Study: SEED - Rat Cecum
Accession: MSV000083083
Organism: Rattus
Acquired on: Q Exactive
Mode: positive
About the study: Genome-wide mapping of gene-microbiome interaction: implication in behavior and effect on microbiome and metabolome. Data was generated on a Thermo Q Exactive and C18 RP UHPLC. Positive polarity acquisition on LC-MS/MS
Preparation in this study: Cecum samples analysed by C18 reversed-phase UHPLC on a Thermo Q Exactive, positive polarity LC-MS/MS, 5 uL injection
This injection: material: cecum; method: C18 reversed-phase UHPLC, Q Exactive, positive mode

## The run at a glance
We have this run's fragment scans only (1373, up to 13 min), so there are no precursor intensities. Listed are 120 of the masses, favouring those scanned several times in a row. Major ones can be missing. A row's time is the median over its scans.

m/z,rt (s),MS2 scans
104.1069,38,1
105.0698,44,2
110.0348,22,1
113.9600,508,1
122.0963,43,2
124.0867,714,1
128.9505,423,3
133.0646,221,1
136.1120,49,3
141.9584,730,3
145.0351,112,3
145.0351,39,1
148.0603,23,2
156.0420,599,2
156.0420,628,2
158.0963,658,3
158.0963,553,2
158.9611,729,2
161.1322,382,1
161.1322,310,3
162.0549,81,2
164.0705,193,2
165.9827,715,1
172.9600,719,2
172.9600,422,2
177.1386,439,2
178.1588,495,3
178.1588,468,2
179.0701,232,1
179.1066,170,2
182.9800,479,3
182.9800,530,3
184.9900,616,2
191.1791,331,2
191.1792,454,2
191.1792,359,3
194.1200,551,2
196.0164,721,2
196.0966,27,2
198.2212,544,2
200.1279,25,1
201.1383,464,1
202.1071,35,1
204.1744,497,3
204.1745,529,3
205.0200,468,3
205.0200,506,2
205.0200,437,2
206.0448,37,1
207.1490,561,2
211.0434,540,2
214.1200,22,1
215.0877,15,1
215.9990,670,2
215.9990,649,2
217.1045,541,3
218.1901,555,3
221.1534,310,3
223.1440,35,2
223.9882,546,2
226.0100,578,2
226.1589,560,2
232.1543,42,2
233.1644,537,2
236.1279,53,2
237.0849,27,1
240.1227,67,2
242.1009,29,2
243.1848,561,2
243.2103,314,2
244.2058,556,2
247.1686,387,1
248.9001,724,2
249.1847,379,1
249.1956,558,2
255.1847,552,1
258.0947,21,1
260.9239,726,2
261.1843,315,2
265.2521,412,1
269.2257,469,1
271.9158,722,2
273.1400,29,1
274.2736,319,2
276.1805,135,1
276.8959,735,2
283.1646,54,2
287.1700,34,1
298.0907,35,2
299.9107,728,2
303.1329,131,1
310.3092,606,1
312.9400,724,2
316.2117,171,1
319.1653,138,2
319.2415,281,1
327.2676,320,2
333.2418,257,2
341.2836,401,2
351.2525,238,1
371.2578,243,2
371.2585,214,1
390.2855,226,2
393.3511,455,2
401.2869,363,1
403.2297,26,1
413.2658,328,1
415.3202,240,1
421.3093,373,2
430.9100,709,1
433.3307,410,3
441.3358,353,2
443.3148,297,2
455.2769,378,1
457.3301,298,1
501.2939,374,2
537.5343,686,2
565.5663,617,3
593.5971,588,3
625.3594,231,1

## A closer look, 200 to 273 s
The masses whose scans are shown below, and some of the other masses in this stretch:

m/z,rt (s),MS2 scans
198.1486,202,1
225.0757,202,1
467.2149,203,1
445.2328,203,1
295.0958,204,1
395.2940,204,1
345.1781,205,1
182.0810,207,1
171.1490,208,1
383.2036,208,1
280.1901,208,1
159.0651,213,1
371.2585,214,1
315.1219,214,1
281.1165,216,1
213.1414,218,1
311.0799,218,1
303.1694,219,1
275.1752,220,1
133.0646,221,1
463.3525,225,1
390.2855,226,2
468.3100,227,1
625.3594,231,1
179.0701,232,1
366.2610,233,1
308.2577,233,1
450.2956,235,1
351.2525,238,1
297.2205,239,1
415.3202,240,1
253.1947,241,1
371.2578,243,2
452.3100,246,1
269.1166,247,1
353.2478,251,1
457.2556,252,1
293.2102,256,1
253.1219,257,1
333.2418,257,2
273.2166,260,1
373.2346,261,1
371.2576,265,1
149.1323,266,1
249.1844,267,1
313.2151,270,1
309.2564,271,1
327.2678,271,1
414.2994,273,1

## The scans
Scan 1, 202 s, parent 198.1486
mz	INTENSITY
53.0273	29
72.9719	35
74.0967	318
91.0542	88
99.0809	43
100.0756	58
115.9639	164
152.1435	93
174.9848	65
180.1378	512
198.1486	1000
Ion formula C11H20NO2+; adduct and structure open.
Peak formulas, by exact mass: 74.0967 C4H12N+; 91.0542 C7H7+; 99.0809 C6H11O+ loss of C5H9NO; 100.0756 C5H10NO+ loss of C6H10O; 152.1435 C10H18N+ loss of CH2O2; 180.1378 C11H18NO+ loss of H2O; 198.1486 C11H20NO2+ (precursor)

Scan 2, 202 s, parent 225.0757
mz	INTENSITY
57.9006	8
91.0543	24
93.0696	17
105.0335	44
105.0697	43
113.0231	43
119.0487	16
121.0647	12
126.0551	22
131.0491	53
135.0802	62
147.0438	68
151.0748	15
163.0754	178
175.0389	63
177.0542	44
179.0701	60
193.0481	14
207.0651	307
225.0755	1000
C11H13O5+; most likely C11H12O5 as [M+H]+. No structure assigned.
Peak formulas, by exact mass: 91.0543 C7H7+; 93.0696 C7H9+; 105.0335 C7H5O+; 105.0697 C8H9+; 113.0231 C5H5O3+; 119.0487 C8H7O+; 121.0647 C8H9O+; 131.0491 C9H7O+ loss of C2H6O4; 135.0802 C9H11O+ loss of C2H2O4; 147.0438 C9H7O2+ loss of C2H6O3; 151.0748 C9H11O2+ loss of C2H2O3; 163.0754 C10H11O2+ loss of CH2O3; 175.0389 C10H7O3+; 177.0542 C10H9O3+ loss of CH4O2; 179.0701 C10H11O3+ loss of CH2O2; 207.0651 C11H11O4+ loss of H2O; 225.0755 C11H13O5+ (precursor)
Possible structures for C11H12O5 [M+H]+ (probability): Multiforisin A, CC=Cc1oc(=O)c(CO)c(OC)c1C=O: 27%; Erinaceolactone F, COc1cc2c(c(O)c1CCO)COC2=O: 13%; something else: 60%

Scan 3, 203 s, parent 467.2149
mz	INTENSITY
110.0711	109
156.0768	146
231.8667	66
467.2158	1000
Ion formula C24H32N2NaO6+; adduct and structure open. This ion alone may not settle the call.

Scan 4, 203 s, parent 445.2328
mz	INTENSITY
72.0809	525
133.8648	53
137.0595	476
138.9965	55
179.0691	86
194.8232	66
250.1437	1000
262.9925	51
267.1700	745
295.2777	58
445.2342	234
[M+H]+ of C24H32N2O6; best candidate, uncertain: JBIR-94, COc1cc(CCC(=O)NCCCCNC(=O)CCc2ccc(O)c(OC)c2)ccc1O. Class: Phenols.
Peak formulas, by exact mass: 72.0809 C4H10N+; 137.0595 C8H9O2+; 179.0691 C10H11O3+; 250.1437 C14H20NO3+; 267.1700 C14H23N2O3+; 445.2342 C24H33N2O6+ (precursor)
Possible structures for C24H32N2O6 [M+H]+ (probability): JBIR-94, COc1cc(CCC(=O)NCCCCNC(=O)CCc2ccc(O)c(OC)c2)ccc1O: 69%; something else: 31%

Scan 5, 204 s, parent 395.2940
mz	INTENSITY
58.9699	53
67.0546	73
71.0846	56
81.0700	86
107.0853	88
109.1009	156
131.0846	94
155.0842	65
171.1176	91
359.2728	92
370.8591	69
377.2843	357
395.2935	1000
Tentative composition C27H39O2+.
Peak formulas, by exact mass: 67.0546 C5H7+; 71.0846 C5H11+; 81.0700 C6H9+; 107.0853 C8H11+; 109.1009 C8H13+; 131.0846 C10H11+; 359.2728 C27H35+ loss of 2 H2O; 377.2843 C27H37O+ loss of H2O; 395.2935 C27H39O2+ (precursor)
Possible structures (probability): C=C1C(=CC=C2CCCC3(C)C2CCC3C(C)C=CC=C2CC2)CC(O)CC1O as [M+H]+: 13%; C=C1CCC(O)CC1=CC=C1CCCC2(C)C(C(C)CC#CC(C)(C)O)=CCC12 as [M+H]+: 9%; dihydroxy-24-oxocalciol, C=C1C(=CC=C2CCCC3(C)C2CCC3C(C)CCC(=O)C(C)(C)O)CC(O)CC1O as [M+H-2H2O]+: 6%; C=C1C(=CC=C2CCCC3(C=O)C2CCC3C(C)CCCC(C)(C)O)CC(O)CC1O as [M+H-2H2O]+: 3%; something else: 69%

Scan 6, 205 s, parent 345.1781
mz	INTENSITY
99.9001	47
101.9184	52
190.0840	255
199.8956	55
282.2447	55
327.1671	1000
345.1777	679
Tentative composition C17H26N2NaO4+.
Peak formulas, by exact mass: 190.0840 C9H13NNaO2+; 327.1671 C17H24N2NaO3+ loss of H2O; 345.1777 C17H26N2NaO4+ (precursor)

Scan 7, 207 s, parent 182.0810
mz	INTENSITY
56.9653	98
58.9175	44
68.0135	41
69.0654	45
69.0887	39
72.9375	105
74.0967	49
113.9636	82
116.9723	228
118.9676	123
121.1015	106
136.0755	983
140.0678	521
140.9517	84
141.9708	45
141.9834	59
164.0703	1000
C9H12NO3+; most likely C9H11NO3 as [M+H]+. No structure assigned.
Peak formulas, by exact mass: 68.0135 C3H2NO+; 136.0755 C8H10NO+ loss of CH2O2; 164.0703 C9H10NO2+ loss of H2O
Possible structures for C9H11NO3 [M+H]+ (probability): Tyrosine, NC(Cc1ccc(O)cc1)C(=O)O: 13%; something else: 87%

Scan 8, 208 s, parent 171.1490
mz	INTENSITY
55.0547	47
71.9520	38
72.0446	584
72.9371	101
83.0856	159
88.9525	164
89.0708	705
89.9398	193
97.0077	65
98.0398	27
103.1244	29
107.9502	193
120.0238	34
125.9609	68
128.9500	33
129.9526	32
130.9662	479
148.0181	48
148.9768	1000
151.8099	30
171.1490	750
Tentative composition C9H19N2O+.

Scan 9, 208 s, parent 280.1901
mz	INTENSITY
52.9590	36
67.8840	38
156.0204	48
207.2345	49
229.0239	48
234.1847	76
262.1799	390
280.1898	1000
Ion formula C16H26NO3+; adduct and structure open.
Peak formulas, by exact mass: 234.1847 C15H24NO+ loss of CH2O2; 262.1799 C16H24NO2+ loss of H2O; 280.1898 C16H26NO3+ (precursor)
Possible structures for C16H25NO3 [M+H]+ (probability): CC(C)C1C2C(=O)OC1C1(O)N(C)CC3CCC2C31C: 10%; Serratezomine A, CC1CC2OC(=O)CC(C1O)C21CCCN2CCCC21: 4%; something else: 86%

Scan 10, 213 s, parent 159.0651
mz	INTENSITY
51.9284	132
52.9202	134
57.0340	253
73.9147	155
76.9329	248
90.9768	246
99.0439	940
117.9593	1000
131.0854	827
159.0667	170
Tentative composition C7H11O4+. This scan alone may not settle the call.

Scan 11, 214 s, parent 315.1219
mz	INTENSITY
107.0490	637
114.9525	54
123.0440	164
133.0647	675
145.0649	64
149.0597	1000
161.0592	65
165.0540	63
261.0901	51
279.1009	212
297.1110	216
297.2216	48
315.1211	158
C18H19O5+; most likely C18H18O5 as [M+H]+. No structure assigned. Class: Furanoid lignans.
Peak formulas, by exact mass: 107.0490 C7H7O+; 123.0440 C7H7O2+; 133.0647 C9H9O+; 145.0649 C10H9O+; 149.0597 C9H9O2+; 161.0592 C10H9O2+; 165.0540 C9H9O3+; 261.0901 C18H13O2+ loss of 3 H2O; 279.1009 C18H15O3+ loss of 2 H2O; 297.1110 C18H17O4+ loss of H2O; 315.1211 C18H19O5+ (precursor)
Possible structures for C18H18O5 [M+H]+ (probability): 5-Hydroxyenterolactone, O=C1OCC(Cc2cccc(O)c2)C1Cc1cc(O)cc(O)c1: 26%; 4'-Hydroxyenterolactone, O=C1OCC(Cc2ccc(O)c(O)c2)C1Cc1cccc(O)c1: 10%; 4-Hydroxyenterolactone, O=C1OCC(Cc2cccc(O)c2)C1Cc1ccc(O)c(O)c1: 8%; 6'-Hydroxyenterolactone, O=C1OCC(Cc2cc(O)ccc2O)C1Cc1cccc(O)c1: 4%; 6-Hydroxyenterolactone, O=C1OCC(Cc2cccc(O)c2)C1Cc1cc(O)ccc1O: 4%; something else: 48%

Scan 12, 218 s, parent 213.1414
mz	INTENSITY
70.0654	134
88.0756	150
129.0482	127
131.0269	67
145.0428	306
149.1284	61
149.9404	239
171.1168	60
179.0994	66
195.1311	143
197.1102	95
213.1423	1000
Reads as inorganic or metal-containing ion. This scan alone may not settle the call.

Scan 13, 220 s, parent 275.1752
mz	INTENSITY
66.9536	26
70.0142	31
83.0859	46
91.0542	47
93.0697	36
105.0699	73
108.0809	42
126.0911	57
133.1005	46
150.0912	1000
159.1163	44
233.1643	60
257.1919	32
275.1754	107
Tentative composition C16H23N2O2+.
Peak formulas, by exact mass: 83.0859 C6H11+; 91.0542 C7H7+; 105.0699 C8H9+; 108.0809 C7H10N+; 126.0911 C7H12NO+; 133.1005 C10H13+; 150.0912 C9H12NO+; 159.1163 C12H15+; 233.1643 C14H21N2O+ loss of C2H2O; 275.1754 C16H23N2O2+ (precursor)

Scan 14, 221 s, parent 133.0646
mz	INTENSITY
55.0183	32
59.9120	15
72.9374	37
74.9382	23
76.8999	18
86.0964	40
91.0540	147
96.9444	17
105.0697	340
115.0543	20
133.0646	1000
Losses from the precursor: CO to 105.0697, C2H2O to 91.0540. Small ions: 115.0543 C9H7+, 105.0697 C8H9+, 91.0540 C7H7+, 86.0964 C5H12N+, 55.0183 C3H3O+. Commonly read as 91.0540 (benzyl or tropylium), though other structures fit.

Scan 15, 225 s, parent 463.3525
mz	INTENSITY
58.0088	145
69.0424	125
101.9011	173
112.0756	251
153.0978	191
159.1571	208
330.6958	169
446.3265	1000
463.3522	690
Tentative composition C27H47N2O4+.
Peak formulas, by exact mass: 112.0756 C6H10NO+; 446.3265 C27H44NO4+ loss of NH3; 463.3522 C27H47N2O4+ (precursor)

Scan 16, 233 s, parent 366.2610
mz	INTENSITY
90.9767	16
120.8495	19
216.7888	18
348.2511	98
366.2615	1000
Ion formula C19H37NNaO4+; adduct and structure open.
Peak formulas, by exact mass: 348.2511 C19H35NNaO3+ loss of H2O; 366.2615 C19H37NNaO4+ (precursor)

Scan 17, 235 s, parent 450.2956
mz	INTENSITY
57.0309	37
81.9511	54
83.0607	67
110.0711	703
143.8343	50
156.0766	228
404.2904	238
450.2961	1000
C24H40N3O5+; most likely C24H39N3O5 as [M+H]+. No structure assigned. Class: Carboxylic acids and derivatives.
Peak formulas, by exact mass: 83.0607 C4H7N2+; 110.0711 C5H8N3+; 156.0766 C6H10N3O2+; 404.2904 C23H38N3O3+ loss of CH2O2; 450.2961 C24H40N3O5+ (precursor)

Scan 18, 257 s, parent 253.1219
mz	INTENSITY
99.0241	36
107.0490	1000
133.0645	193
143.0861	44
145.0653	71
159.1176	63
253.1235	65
Ion formula C17H17O2+; adduct and structure open.
Peak formulas, by exact mass: 107.0490 C7H7O+; 133.0645 C9H9O+; 143.0861 C11H11+; 145.0653 C10H9O+; 253.1235 C17H17O2+ (precursor)
Possible structures for C17H16O2 [M+H]+ (probability): 2,2'-spirobi[1,3-dihydroindene]-5,5'-diol, Oc1ccc2c(c1)CC1(C2)Cc2ccc(O)cc2C1: 5%; 1,5-bis(4-hydroxyphenyl)-1,4-pentadiene, Oc1ccc(C=CCC=Cc2ccc(O)cc2)cc1: 4%; Oc1ccc(CC2CC=Cc3cc(O)ccc32)cc1: 3%; something else: 88%

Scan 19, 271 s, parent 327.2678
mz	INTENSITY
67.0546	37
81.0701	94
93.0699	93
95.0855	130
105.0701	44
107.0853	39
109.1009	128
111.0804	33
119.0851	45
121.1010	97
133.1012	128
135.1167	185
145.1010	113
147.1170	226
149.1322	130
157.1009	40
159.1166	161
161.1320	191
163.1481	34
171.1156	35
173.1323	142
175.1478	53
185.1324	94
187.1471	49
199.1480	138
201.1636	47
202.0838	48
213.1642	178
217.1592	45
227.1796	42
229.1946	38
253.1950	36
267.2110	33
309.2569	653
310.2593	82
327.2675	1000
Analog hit: Lithocholic acid | CC(CCC(=O)O)C1CCC2C3CCC4CC(O)CCC4(C)C3CCC12C | [M+H-2H2O]+ | delta -14.0157 | -CH2. That gives C23H35O+. The link is tentative.
Peak formulas, by exact mass: 67.0546 C5H7+; 81.0701 C6H9+; 93.0699 C7H9+; 95.0855 C7H11+; 105.0701 C8H9+; 107.0853 C8H11+; 109.1009 C8H13+; 119.0851 C9H11+; 121.1010 C9H13+; 133.1012 C10H13+; 135.1167 C10H15+; 145.1010 C11H13+; 147.1170 C11H15+; 149.1322 C11H17+; 157.1009 C12H13+; 159.1166 C12H15+; 161.1320 C12H17+; 163.1481 C12H19+; 171.1156 C13H15+; 173.1323 C13H17+; 175.1478 C13H19+; 185.1324 C14H17+; 187.1471 C14H19+; 199.1480 C15H19+; 201.1636 C15H21+; 213.1642 C16H21+; 217.1592 C15H21O+; 227.1796 C17H23+; 229.1946 C17H25+ loss of C6H10O; 253.1950 C19H25+ loss of C4H10O; 267.2110 C20H27+ loss of C3H8O; 309.2569 C23H33+ loss of H2O; 327.2675 C23H35O+ (precursor)

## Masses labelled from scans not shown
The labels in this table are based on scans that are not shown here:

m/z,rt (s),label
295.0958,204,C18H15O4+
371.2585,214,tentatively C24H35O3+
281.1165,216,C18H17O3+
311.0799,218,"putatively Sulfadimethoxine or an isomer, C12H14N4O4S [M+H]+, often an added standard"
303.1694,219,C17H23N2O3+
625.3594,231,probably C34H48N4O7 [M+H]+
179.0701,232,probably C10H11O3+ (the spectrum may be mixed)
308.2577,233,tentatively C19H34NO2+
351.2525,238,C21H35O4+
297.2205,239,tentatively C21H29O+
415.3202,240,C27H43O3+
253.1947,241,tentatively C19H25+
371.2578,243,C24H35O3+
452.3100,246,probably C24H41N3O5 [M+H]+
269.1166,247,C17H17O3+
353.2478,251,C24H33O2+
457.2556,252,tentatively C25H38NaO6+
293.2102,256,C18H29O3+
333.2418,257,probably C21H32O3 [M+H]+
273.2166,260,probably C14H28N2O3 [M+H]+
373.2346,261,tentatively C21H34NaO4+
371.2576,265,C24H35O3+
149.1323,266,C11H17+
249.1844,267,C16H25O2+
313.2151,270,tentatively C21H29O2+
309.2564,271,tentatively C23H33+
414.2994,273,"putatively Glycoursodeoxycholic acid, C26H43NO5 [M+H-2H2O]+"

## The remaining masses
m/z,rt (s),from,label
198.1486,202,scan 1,C11H20NO2+
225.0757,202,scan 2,probably C11H12O5 [M+H]+
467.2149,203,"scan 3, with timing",probably [M+Na]+ of the molecule that gives 445.2328 (tentatively JBIR-94)
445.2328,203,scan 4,"tentatively JBIR-94, C24H32N2O6 [M+H]+"
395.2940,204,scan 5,tentatively C27H39O2+
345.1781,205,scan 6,tentatively C17H26N2NaO4+
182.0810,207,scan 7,probably C9H11NO3 [M+H]+
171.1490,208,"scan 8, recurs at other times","tentatively C9H19N2O+ (perhaps background, or a peak's tail)"
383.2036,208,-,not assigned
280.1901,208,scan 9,C16H26NO3+
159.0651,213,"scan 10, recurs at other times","tentatively C7H11O4+ (perhaps background, or a peak's tail)"
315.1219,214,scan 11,probably C18H18O5 [M+H]+
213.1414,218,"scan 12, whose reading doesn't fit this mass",not assigned
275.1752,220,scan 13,tentatively C16H23N2O2+
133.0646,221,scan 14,not assigned
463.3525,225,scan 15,tentatively C27H47N2O4+
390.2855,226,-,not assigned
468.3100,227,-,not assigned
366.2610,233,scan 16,C19H37NNaO4+
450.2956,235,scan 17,probably C24H39N3O5 [M+H]+
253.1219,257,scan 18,C17H17O2+
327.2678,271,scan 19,C23H35O+

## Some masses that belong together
- At 203 s, 2 masses probably come from one molecule, tentatively JBIR-94 (C24H32N2O6): 445.2328 [M+H]+ and 467.2149 [M+Na]+.